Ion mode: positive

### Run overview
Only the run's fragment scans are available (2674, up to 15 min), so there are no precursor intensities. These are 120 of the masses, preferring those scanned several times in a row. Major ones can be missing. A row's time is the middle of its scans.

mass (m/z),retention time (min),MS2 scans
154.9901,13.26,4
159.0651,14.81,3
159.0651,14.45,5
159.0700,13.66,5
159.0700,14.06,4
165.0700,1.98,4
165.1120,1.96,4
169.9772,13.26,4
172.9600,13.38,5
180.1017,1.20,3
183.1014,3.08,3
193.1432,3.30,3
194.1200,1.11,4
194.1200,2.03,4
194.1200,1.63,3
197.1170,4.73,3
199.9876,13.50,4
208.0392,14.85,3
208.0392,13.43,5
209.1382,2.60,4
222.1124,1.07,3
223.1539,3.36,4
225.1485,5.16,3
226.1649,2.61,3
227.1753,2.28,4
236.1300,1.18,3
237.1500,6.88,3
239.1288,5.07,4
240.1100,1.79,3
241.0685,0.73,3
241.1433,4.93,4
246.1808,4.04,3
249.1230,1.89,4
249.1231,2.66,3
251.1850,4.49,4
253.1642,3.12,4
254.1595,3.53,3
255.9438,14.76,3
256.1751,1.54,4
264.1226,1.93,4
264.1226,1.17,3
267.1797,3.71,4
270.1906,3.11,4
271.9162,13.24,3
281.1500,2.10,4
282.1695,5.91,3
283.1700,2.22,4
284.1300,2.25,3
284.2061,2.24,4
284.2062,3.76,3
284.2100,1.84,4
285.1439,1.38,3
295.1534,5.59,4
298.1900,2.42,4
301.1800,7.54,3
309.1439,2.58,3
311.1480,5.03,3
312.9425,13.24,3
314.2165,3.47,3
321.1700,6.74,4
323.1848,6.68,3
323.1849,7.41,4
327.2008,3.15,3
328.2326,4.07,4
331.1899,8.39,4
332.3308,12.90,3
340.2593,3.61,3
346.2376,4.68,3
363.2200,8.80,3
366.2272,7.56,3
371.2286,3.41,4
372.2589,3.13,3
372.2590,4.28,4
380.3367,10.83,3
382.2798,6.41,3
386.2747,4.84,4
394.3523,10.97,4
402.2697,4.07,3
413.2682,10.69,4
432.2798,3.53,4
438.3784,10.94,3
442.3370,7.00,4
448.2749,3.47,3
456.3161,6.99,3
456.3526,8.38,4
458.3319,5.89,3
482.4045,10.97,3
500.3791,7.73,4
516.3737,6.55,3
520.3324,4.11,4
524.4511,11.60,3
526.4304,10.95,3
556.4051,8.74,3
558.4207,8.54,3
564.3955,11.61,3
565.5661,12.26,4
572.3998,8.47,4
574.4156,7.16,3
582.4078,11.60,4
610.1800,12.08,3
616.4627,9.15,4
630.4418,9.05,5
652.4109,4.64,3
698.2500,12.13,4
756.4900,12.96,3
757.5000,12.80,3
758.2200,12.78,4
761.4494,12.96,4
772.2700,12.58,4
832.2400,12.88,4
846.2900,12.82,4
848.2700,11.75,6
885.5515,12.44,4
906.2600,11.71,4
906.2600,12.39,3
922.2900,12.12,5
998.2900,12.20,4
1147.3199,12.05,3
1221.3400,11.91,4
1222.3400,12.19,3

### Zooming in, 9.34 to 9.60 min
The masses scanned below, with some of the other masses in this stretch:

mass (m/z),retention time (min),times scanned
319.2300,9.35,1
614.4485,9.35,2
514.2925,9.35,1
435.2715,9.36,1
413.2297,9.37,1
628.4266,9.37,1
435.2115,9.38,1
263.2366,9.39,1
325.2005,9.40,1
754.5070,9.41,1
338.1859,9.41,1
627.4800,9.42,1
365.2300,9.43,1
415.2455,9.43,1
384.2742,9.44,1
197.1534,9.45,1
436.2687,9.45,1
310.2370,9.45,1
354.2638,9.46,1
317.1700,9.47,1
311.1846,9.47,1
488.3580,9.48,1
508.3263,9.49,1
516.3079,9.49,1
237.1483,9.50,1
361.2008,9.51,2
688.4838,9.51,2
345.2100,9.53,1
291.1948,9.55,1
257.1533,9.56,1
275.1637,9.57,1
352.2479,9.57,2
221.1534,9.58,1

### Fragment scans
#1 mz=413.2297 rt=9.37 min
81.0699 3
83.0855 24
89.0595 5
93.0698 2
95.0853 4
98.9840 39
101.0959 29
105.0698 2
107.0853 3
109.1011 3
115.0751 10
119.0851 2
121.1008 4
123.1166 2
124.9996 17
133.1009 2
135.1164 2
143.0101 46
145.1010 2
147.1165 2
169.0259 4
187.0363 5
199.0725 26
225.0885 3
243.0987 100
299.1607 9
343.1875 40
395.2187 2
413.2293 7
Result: C18H38O8P+; most likely C18H37O8P as [M+H]+. No structure assigned. Estimated probability 0.93. Likely class: Organic phosphoric acids and derivatives.
Peaks: 413.2293 precursor | 343.1875 C14H32O7P+ (loss of C4H6O) | 299.1607 C12H28O6P+ | 243.0987 C8H20O6P+ | 199.0725 C6H16O5P+ | 187.0363 C4H12O6P+ | 169.0259 C4H10O5P+ | 143.0101 C2H8O5P+ | 124.9996 C2H6O4P+ | 115.0751 C6H11O2+ | 101.0959 C6H13O+ | 98.9840 H4O4P+ | 89.0595 C4H9O2+ | 83.0855 C6H11+

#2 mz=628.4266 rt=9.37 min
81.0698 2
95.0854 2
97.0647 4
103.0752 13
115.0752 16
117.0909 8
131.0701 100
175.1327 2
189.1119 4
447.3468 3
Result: C30H62NO12+; most likely C30H58O12 as [M+NH4]+. No structure assigned. Estimated probability 0.77.
Peaks: 189.1119 C9H17O4+ | 131.0701 C6H11O3+ | 117.0909 C6H13O2+ | 115.0752 C6H11O2+ | 103.0752 C5H11O2+

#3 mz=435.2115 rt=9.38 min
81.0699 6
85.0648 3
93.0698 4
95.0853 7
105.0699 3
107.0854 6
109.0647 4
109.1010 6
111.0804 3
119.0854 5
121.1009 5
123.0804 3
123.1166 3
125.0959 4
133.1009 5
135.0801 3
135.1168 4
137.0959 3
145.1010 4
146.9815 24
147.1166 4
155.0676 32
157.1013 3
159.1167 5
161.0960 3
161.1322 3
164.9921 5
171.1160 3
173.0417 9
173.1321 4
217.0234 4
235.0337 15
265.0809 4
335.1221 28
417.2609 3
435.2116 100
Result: Elutes with scan 1, and together they fit one molecule, C18H37O8P, as [M+H]+ there and [M+Na]+ here. Tentatively bis(2-butoxyethyl) 2-(4-oxobutoxy)ethyl phosphate, CCCCOCCOP(=O)(OCCOCCCC)OCCOCCCC=O or a related isomer (C18H37O8P, [M+Na]+). Estimated probability 0.51.
Possible structures for C18H37O8P [M+Na]+ (probability): 43% bis(2-butoxyethyl) 2-(4-oxobutoxy)ethyl phosphate, CCCCOCCOP(=O)(OCCOCCCC)OCCOCCCC=O | 57% something else
Peaks: 435.2116 precursor | 335.1221 C12H25NaO7P+ | 265.0809 C8H19NaO6P+ | 235.0337 C6H13NaO6P+ | 217.0234 C6H11NaO5P+ | 173.1321 C13H17+ | 173.0417 C5H10NaO5+ | 171.1160 C13H15+ | 164.9921 C2H7NaO5P+ | 161.1322 C12H17+ | 161.0960 C11H13O+ | 157.1013 C12H13+ | 155.0676 C6H12NaO3+ | 147.1166 C11H15+ | 146.9815 C2H5NaO4P+ | 137.0959 C9H13O+ | 135.1168 C10H15+ | 135.0801 C9H11O+ | 125.0959 C8H13O+ | 123.1166 C9H15+ | 123.0804 C8H11O+ | 119.0854 C9H11+ | 111.0804 C7H11O+ | 109.1010 C8H13+ | 109.0647 C7H9O+ | 107.0854 C8H11+ | 105.0699 C8H9+ | 95.0853 C7H11+ | 93.0698 C7H9+ | 85.0648 C5H9O+ | 81.0699 C6H9+

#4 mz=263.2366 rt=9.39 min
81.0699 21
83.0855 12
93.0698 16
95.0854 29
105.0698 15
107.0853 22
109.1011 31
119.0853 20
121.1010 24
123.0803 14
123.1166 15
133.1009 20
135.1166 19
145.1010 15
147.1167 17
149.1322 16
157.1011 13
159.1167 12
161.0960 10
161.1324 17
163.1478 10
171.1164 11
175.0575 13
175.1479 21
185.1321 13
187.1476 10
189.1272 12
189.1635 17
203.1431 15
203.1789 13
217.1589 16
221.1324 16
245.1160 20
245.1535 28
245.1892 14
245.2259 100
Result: The ion is C18H31O+. Estimated probability 1.00. Likely class: Fatty Acyls.
Peaks: 245.2259 C18H29+ (loss of H2O) | 203.1789 C15H23+ (loss of C3H8O) | 189.1635 C14H21+ (loss of C4H10O) | 175.1479 C13H19+ (loss of C5H12O) | 163.1478 C12H19+ | 161.1324 C12H17+ | 149.1322 C11H17+ | 147.1167 C11H15+ | 135.1166 C10H15+ | 123.1166 C9H15+ | 123.0803 C8H11O+ | 119.0853 C9H11+ | 109.1011 C8H13+ | 107.0853 C8H11+ | 105.0698 C8H9+ | 95.0854 C7H11+ | 93.0698 C7H9+ | 83.0855 C6H11+ | 81.0699 C6H9+

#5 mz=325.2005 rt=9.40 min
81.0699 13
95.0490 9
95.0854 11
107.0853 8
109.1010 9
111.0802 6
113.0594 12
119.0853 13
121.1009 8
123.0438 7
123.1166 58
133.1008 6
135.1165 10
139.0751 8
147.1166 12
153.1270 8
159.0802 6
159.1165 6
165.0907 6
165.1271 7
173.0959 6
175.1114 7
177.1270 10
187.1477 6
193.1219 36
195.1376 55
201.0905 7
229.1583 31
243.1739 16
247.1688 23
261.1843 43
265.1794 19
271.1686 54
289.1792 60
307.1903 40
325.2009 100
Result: The ion is C18H29O5+. Estimated probability 1.00.
Peaks: 325.2009 precursor | 307.1903 C18H27O4+ (loss of H2O) | 289.1792 C18H25O3+ (loss of 2 H2O) | 271.1686 C18H23O2+ (loss of 3 H2O) | 265.1794 C16H25O3+ (loss of C2H4O2) | 261.1843 C17H25O2+ (loss of CH2O2 + H2O) | 247.1688 C16H23O2+ (loss of C2H6O3) | 243.1739 C17H23O+ | 229.1583 C16H21O+ | 195.1376 C12H19O2+ | 193.1219 C12H17O2+ | 187.1477 C14H19+ | 177.1270 C12H17O+ | 175.1114 C12H15O+ | 173.0959 C12H13O+ | 165.1271 C11H17O+ | 165.0907 C10H13O2+ | 159.0802 C11H11O+ | 153.1270 C10H17O+ | 147.1166 C11H15+ | 139.0751 C8H11O2+ | 135.1165 C10H15+ | 123.1166 C9H15+ | 123.0438 C7H7O2+ | 119.0853 C9H11+ | 113.0594 C6H9O2+ | 111.0802 C7H11O+ | 109.1010 C8H13+ | 107.0853 C8H11+ | 95.0854 C7H11+ | 95.0490 C6H7O+ | 81.0699 C6H9+

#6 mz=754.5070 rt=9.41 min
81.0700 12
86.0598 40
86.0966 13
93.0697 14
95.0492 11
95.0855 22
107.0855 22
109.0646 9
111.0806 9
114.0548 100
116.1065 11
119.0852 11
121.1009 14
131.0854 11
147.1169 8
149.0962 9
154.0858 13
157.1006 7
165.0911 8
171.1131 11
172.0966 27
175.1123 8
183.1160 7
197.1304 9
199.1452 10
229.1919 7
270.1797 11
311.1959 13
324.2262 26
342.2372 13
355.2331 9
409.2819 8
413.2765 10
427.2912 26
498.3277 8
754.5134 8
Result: C37H68N7O9+; most likely C37H67N7O9 as [M+H]+. No structure assigned. A better scan would help confirm this. Estimated probability 0.91.
Peaks: 754.5134 precursor | 498.3277 C24H44N5O6+ | 427.2912 C21H39N4O5+ | 324.2262 C15H28N6O2+• | 311.1959 C16H27N2O4+ | 270.1797 C11H22N6O2+• | 183.1160 C14H15+ | 175.1123 C12H15O+ | 172.0966 C8H14NO3+ | 171.1131 C8H15N2O2+ | 165.0911 C10H13O2+ | 157.1006 C12H13+ | 154.0858 C8H12NO2+ | 149.0962 C10H13O+ | 147.1169 C11H15+ | 131.0854 C10H11+ | 119.0852 C9H11+ | 116.1065 C6H14NO+ | 114.0548 C5H8NO2+ | 111.0806 C7H11O+ | 109.0646 C7H9O+ | 107.0855 C8H11+ | 95.0855 C7H11+ | 95.0492 C6H7O+ | 93.0697 C7H9+ | 86.0966 C5H12N+ | 86.0598 C4H8NO+ | 81.0700 C6H9+

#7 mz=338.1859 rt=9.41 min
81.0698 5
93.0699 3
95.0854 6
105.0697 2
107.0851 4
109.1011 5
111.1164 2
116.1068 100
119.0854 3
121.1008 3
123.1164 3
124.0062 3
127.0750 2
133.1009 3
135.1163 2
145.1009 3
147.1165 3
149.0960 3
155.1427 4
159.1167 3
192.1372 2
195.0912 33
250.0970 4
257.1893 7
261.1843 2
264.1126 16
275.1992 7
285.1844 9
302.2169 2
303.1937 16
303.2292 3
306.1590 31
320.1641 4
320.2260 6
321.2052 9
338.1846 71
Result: Mass differences fit CH4O to 306.1590. Low-mass fragments fit 116.1068 C6H14NO+, 95.0854 C7H11+. Candidate ion formulas, none certain: C20H24N3O2+, score 0.47. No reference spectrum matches.

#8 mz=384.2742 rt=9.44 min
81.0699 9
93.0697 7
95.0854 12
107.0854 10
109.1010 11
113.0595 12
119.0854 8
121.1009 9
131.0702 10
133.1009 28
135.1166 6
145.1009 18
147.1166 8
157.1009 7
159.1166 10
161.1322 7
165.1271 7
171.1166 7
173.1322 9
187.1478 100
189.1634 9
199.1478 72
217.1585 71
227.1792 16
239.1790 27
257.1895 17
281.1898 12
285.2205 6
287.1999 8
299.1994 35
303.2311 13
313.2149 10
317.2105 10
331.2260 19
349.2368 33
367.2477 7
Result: C21H38NO5+; most likely C21H34O5 as [M+NH4]+. No structure assigned. Estimated probability 0.99.
Peaks: 367.2477 C21H35O5+ (loss of NH3) | 349.2368 C21H33O4+ (loss of H2O + NH3) | 331.2260 C21H31O3+ (loss of 2 H2O + NH3) | 317.2105 C20H29O3+ | 313.2149 C21H29O2+ | 303.2311 C20H31O2+ | 299.1994 C20H27O2+ | 287.1999 C19H27O2+ | 285.2205 C20H29O+ | 281.1898 C20H25O+ | 257.1895 C18H25O+ | 239.1790 C18H23+ | 199.1478 C15H19+ | 189.1634 C14H21+ | 187.1478 C14H19+ | 173.1322 C13H17+ | 171.1166 C13H15+ | 165.1271 C11H17O+ | 161.1322 C12H17+ | 157.1009 C12H13+ | 147.1166 C11H15+ | 135.1166 C10H15+ | 131.0702 C6H11O3+ | 119.0854 C9H11+ | 113.0595 C6H9O2+ | 109.1010 C8H13+ | 107.0854 C8H11+ | 95.0854 C7H11+ | 93.0697 C7H9+ | 81.0699 C6H9+

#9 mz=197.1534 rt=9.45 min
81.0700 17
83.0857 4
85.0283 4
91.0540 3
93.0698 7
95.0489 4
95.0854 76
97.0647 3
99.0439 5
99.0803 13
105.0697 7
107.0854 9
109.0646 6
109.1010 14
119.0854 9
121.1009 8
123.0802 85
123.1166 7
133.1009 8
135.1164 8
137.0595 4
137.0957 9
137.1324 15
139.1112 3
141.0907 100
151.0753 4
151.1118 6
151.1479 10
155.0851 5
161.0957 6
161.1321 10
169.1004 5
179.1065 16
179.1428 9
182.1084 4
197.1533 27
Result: The ion is C12H21O2+. Estimated probability 1.00.
Peaks: 197.1533 precursor | 179.1428 C12H19O+ (loss of H2O) | 161.1321 C12H17+ (loss of 2 H2O) | 151.1479 C11H19+ (loss of CH2O2) | 151.1118 C10H15O+ (loss of C2H6O) | 141.0907 C8H13O2+ (loss of C4H8) | 137.1324 C10H17+ (loss of C2H4O2) | 137.0957 C9H13O+ (loss of C3H8O) | 135.1164 C10H15+ (loss of C2H6O2) | 123.1166 C9H15+ (loss of C3H6O2) | 123.0802 C8H11O+ (loss of C4H10O) | 119.0854 C9H11+ | 109.1010 C8H13+ (loss of C4H8O2) | 109.0646 C7H9O+ (loss of C5H12O) | 107.0854 C8H11+ (loss of C4H10O2) | 105.0697 C8H9+ | 99.0803 C6H11O+ (loss of C6H10O) | 99.0439 C5H7O2+ (loss of C7H14) | 95.0854 C7H11+ | 95.0489 C6H7O+ | 93.0698 C7H9+ | 83.0857 C6H11+ | 81.0700 C6H9+

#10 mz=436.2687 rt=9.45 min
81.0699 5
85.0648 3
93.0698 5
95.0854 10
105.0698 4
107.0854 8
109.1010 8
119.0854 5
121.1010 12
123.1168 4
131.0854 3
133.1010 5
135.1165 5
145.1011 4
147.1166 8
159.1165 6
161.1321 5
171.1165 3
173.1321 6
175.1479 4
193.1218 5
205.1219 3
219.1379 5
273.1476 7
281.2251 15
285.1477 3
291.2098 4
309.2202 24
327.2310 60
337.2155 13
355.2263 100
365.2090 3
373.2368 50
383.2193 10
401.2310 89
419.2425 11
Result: Tentatively CC(C)C1=CC23CCC4C(C)(C(=O)O)CCCC4(C)C2CC1C(C(=O)O)C3C(=O)O or a related isomer (C24H34O6, [M+NH4]+). Estimated probability 0.51.
Possible structures for C24H34O6 [M+NH4]+ (probability): 36% CC(C)C1=CC23CCC4C(C)(C(=O)O)CCCC4(C)C2CC1C(C(=O)O)C3C(=O)O | 6% CC(C)C1=CC23CCC4C(C)(C(=O)O)CCCC4(C)C2CC1C(OC=O)C3C(=O)O | 4% CC(C)C12C=C3C(CC4C(C)(C(=O)O)CCCC4(C)C3CC1)C(C(=O)O)C2C(=O)O | 54% something else
Peaks: 419.2425 C24H35O6+ (loss of NH3) | 401.2310 C24H33O5+ (loss of H2O + NH3) | 373.2368 C23H33O4+ (loss of CH5NO2) | 355.2263 C23H31O3+ | 337.2155 C23H29O2+ | 327.2310 C22H31O2+ | 309.2202 C22H29O+ | 281.2251 C21H29+ | 273.1476 C17H21O3+ | 219.1379 C14H19O2+ | 193.1218 C12H17O2+ | 175.1479 C13H19+ | 173.1321 C13H17+ | 161.1321 C12H17+ | 147.1166 C11H15+ | 135.1165 C10H15+ | 119.0854 C9H11+ | 109.1010 C8H13+ | 107.0854 C8H11+ | 105.0698 C8H9+ | 95.0854 C7H11+ | 93.0698 C7H9+ | 81.0699 C6H9+

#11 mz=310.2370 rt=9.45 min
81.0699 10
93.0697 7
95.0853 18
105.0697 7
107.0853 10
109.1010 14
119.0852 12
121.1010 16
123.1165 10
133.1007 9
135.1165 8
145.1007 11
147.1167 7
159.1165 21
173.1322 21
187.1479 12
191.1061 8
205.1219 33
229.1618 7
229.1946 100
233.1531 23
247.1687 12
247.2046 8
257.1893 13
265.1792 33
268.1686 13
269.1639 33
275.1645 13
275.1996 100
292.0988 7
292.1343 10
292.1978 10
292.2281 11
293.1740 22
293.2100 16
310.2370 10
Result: C18H32NO3+; most likely C18H28O3 as [M+NH4]+. No structure assigned. Estimated probability 0.95.
Peaks: 310.2370 precursor | 293.2100 C18H29O3+ (loss of NH3) | 275.1996 C18H27O2+ (loss of H2O + NH3) | 265.1792 C16H25O3+ (loss of C2H7N) | 257.1893 C18H25O+ (loss of 2 H2O + NH3) | 247.2046 C17H27O+ (loss of CH5NO2) | 247.1687 C16H23O2+ | 233.1531 C15H21O2+ | 229.1946 C17H25+ | 147.1167 C11H15+ | 135.1165 C10H15+ | 123.1165 C9H15+ | 119.0852 C9H11+ | 109.1010 C8H13+ | 107.0853 C8H11+ | 105.0697 C8H9+ | 95.0853 C7H11+ | 93.0697 C7H9+ | 81.0699 C6H9+

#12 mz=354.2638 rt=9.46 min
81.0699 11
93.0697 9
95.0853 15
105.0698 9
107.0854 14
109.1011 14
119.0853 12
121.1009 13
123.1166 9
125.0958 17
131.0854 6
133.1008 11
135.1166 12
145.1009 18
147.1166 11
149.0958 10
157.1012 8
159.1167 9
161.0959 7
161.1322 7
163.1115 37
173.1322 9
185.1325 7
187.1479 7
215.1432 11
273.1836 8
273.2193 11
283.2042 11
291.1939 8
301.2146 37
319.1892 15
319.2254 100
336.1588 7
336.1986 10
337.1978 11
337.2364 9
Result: C20H36NO4+; most likely C20H32O4 as [M+NH4]+. No structure assigned. Estimated probability 0.99.
Peaks: 337.2364 C20H33O4+ (loss of NH3) | 319.2254 C20H31O3+ (loss of H2O + NH3) | 283.2042 C20H27O+ | 273.1836 C18H25O2+ | 187.1479 C14H19+ | 185.1325 C14H17+ | 173.1322 C13H17+ | 163.1115 C11H15O+ | 161.1322 C12H17+ | 161.0959 C11H13O+ | 157.1012 C12H13+ | 149.0958 C10H13O+ | 147.1166 C11H15+ | 135.1166 C10H15+ | 131.0854 C10H11+ | 125.0958 C8H13O+ | 123.1166 C9H15+ | 119.0853 C9H11+ | 109.1011 C8H13+ | 107.0854 C8H11+ | 105.0698 C8H9+ | 95.0853 C7H11+ | 93.0697 C7H9+ | 81.0699 C6H9+

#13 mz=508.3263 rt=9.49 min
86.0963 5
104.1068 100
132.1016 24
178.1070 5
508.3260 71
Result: The ion is C28H46NO7+. Estimated probability 0.93.
Peaks: 508.3260 precursor | 178.1070 C7H16NO4+ | 132.1016 C6H14NO2+ | 104.1068 C5H14NO+ | 86.0963 C5H12N+

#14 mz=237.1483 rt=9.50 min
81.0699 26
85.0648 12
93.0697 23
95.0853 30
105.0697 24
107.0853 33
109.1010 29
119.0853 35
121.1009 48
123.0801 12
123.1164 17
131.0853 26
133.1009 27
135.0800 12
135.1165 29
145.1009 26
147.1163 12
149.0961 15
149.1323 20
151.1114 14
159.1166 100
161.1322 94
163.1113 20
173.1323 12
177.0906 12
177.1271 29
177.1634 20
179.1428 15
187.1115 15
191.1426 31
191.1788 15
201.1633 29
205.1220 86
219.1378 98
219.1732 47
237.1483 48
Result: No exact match. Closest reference: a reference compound, CC1=C(CCC(C)CC(=O)O)C2(C)CCCC(C)(C)C2C(=O)C1 ([M+H]+ 321.2424), shifted by -84.0939 (-C6H12). Likely C14H20O3, observed as [M+H]+. Treat the relationship as a lead only.
Peaks: 237.1483 precursor | 219.1378 C14H19O2+ (loss of H2O) | 191.1426 C13H19O+ (loss of CH2O2) | 179.1428 C12H19O+ (loss of C2H2O2) | 177.1271 C12H17O+ (loss of C2H4O2) | 173.1323 C13H17+ (loss of CH2O2 + H2O) | 163.1113 C11H15O+ (loss of C3H6O2) | 161.1322 C12H17+ (loss of C2H4O3) | 151.1114 C10H15O+ (loss of C4H6O2) | 149.1323 C11H17+ (loss of C3H4O3) | 149.0961 C10H13O+ (loss of C4H8O2) | 147.1163 C11H15+ (loss of C3H6O3) | 135.1165 C10H15+ | 135.0800 C9H11O+ | 131.0853 C10H11+ | 123.1164 C9H15+ | 123.0801 C8H11O+ | 119.0853 C9H11+ | 109.1010 C8H13+ | 107.0853 C8H11+ | 105.0697 C8H9+ | 95.0853 C7H11+ | 93.0697 C7H9+ | 81.0699 C6H9+

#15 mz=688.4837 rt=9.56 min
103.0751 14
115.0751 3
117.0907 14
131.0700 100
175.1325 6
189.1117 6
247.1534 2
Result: C33H70NO13+; most likely C33H66O13 as [M+NH4]+. No structure assigned. Estimated probability 0.98.
Possible structures for C33H66O13 [M+NH4]+ (probability): 12% CC(O)COC(C)COC(C)COC(C)COC(C)COC(C)COC(C)COC(C)COC(C)COC(C)COC(C)C(=O)O (in silico) | 6% CC(O)COC(C)COC(C)COC(C)COC(C)COC(C)COC(C)COC(C)COC(C)COC(C)COCCC(=O)O | 82% something else
Peaks: 189.1117 C9H17O4+ | 175.1325 C9H19O3+ | 131.0700 C6H11O3+ | 117.0907 C6H13O2+ | 103.0751 C5H11O2+

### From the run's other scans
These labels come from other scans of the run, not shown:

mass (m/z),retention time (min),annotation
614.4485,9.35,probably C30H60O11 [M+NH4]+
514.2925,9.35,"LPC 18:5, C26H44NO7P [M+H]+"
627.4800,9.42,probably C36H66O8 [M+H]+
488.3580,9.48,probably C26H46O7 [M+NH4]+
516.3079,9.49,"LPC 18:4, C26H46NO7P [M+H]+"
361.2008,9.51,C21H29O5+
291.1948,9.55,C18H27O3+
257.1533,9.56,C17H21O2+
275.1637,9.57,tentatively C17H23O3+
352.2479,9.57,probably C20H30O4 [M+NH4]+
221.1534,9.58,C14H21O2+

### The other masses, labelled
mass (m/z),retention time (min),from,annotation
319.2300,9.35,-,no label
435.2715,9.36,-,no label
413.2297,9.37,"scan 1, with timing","probably [M+H]+ of the molecule that gives 435.2115 (C18H37O8P), usually a lab contaminant"
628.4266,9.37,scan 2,probably C30H58O12 [M+NH4]+
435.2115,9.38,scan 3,"tentatively bis(2-butoxyethyl) 2-(4-oxobutoxy)ethyl phosphate or an isomer, C18H37O8P [M+Na]+, usually a lab contaminant"
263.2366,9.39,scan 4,C18H31O+
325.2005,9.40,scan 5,C18H29O5+
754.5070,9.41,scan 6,probably C37H67N7O9 [M+H]+
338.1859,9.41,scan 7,no label
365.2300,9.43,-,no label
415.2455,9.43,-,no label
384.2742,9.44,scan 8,probably C21H34O5 [M+NH4]+
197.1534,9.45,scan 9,C12H21O2+
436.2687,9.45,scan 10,"tentatively CC(C)C1=CC23CCC4C(C)(C(=O)O)CCCC4(C)C2CC1C(C(=O)O)C3C(=O)O or an isomer, C24H34O6 [M+NH4]+"
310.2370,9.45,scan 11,probably C18H28O3 [M+NH4]+
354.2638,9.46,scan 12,probably C20H32O4 [M+NH4]+
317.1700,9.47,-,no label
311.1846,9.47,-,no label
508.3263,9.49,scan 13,C28H46NO7+
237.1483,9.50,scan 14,probably C14H20O3 [M+H]+
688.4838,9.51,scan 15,probably C33H66O13 [M+NH4]+
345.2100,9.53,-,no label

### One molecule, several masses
- At 9.38 min, 2 masses probably come from one molecule, tentatively bis(2-butoxyethyl) 2-(4-oxobutoxy)ethyl phosphate or an isomer (C18H37O8P), usually a lab contaminant: 435.2115 [M+Na]+ and 413.2297 [M+H]+.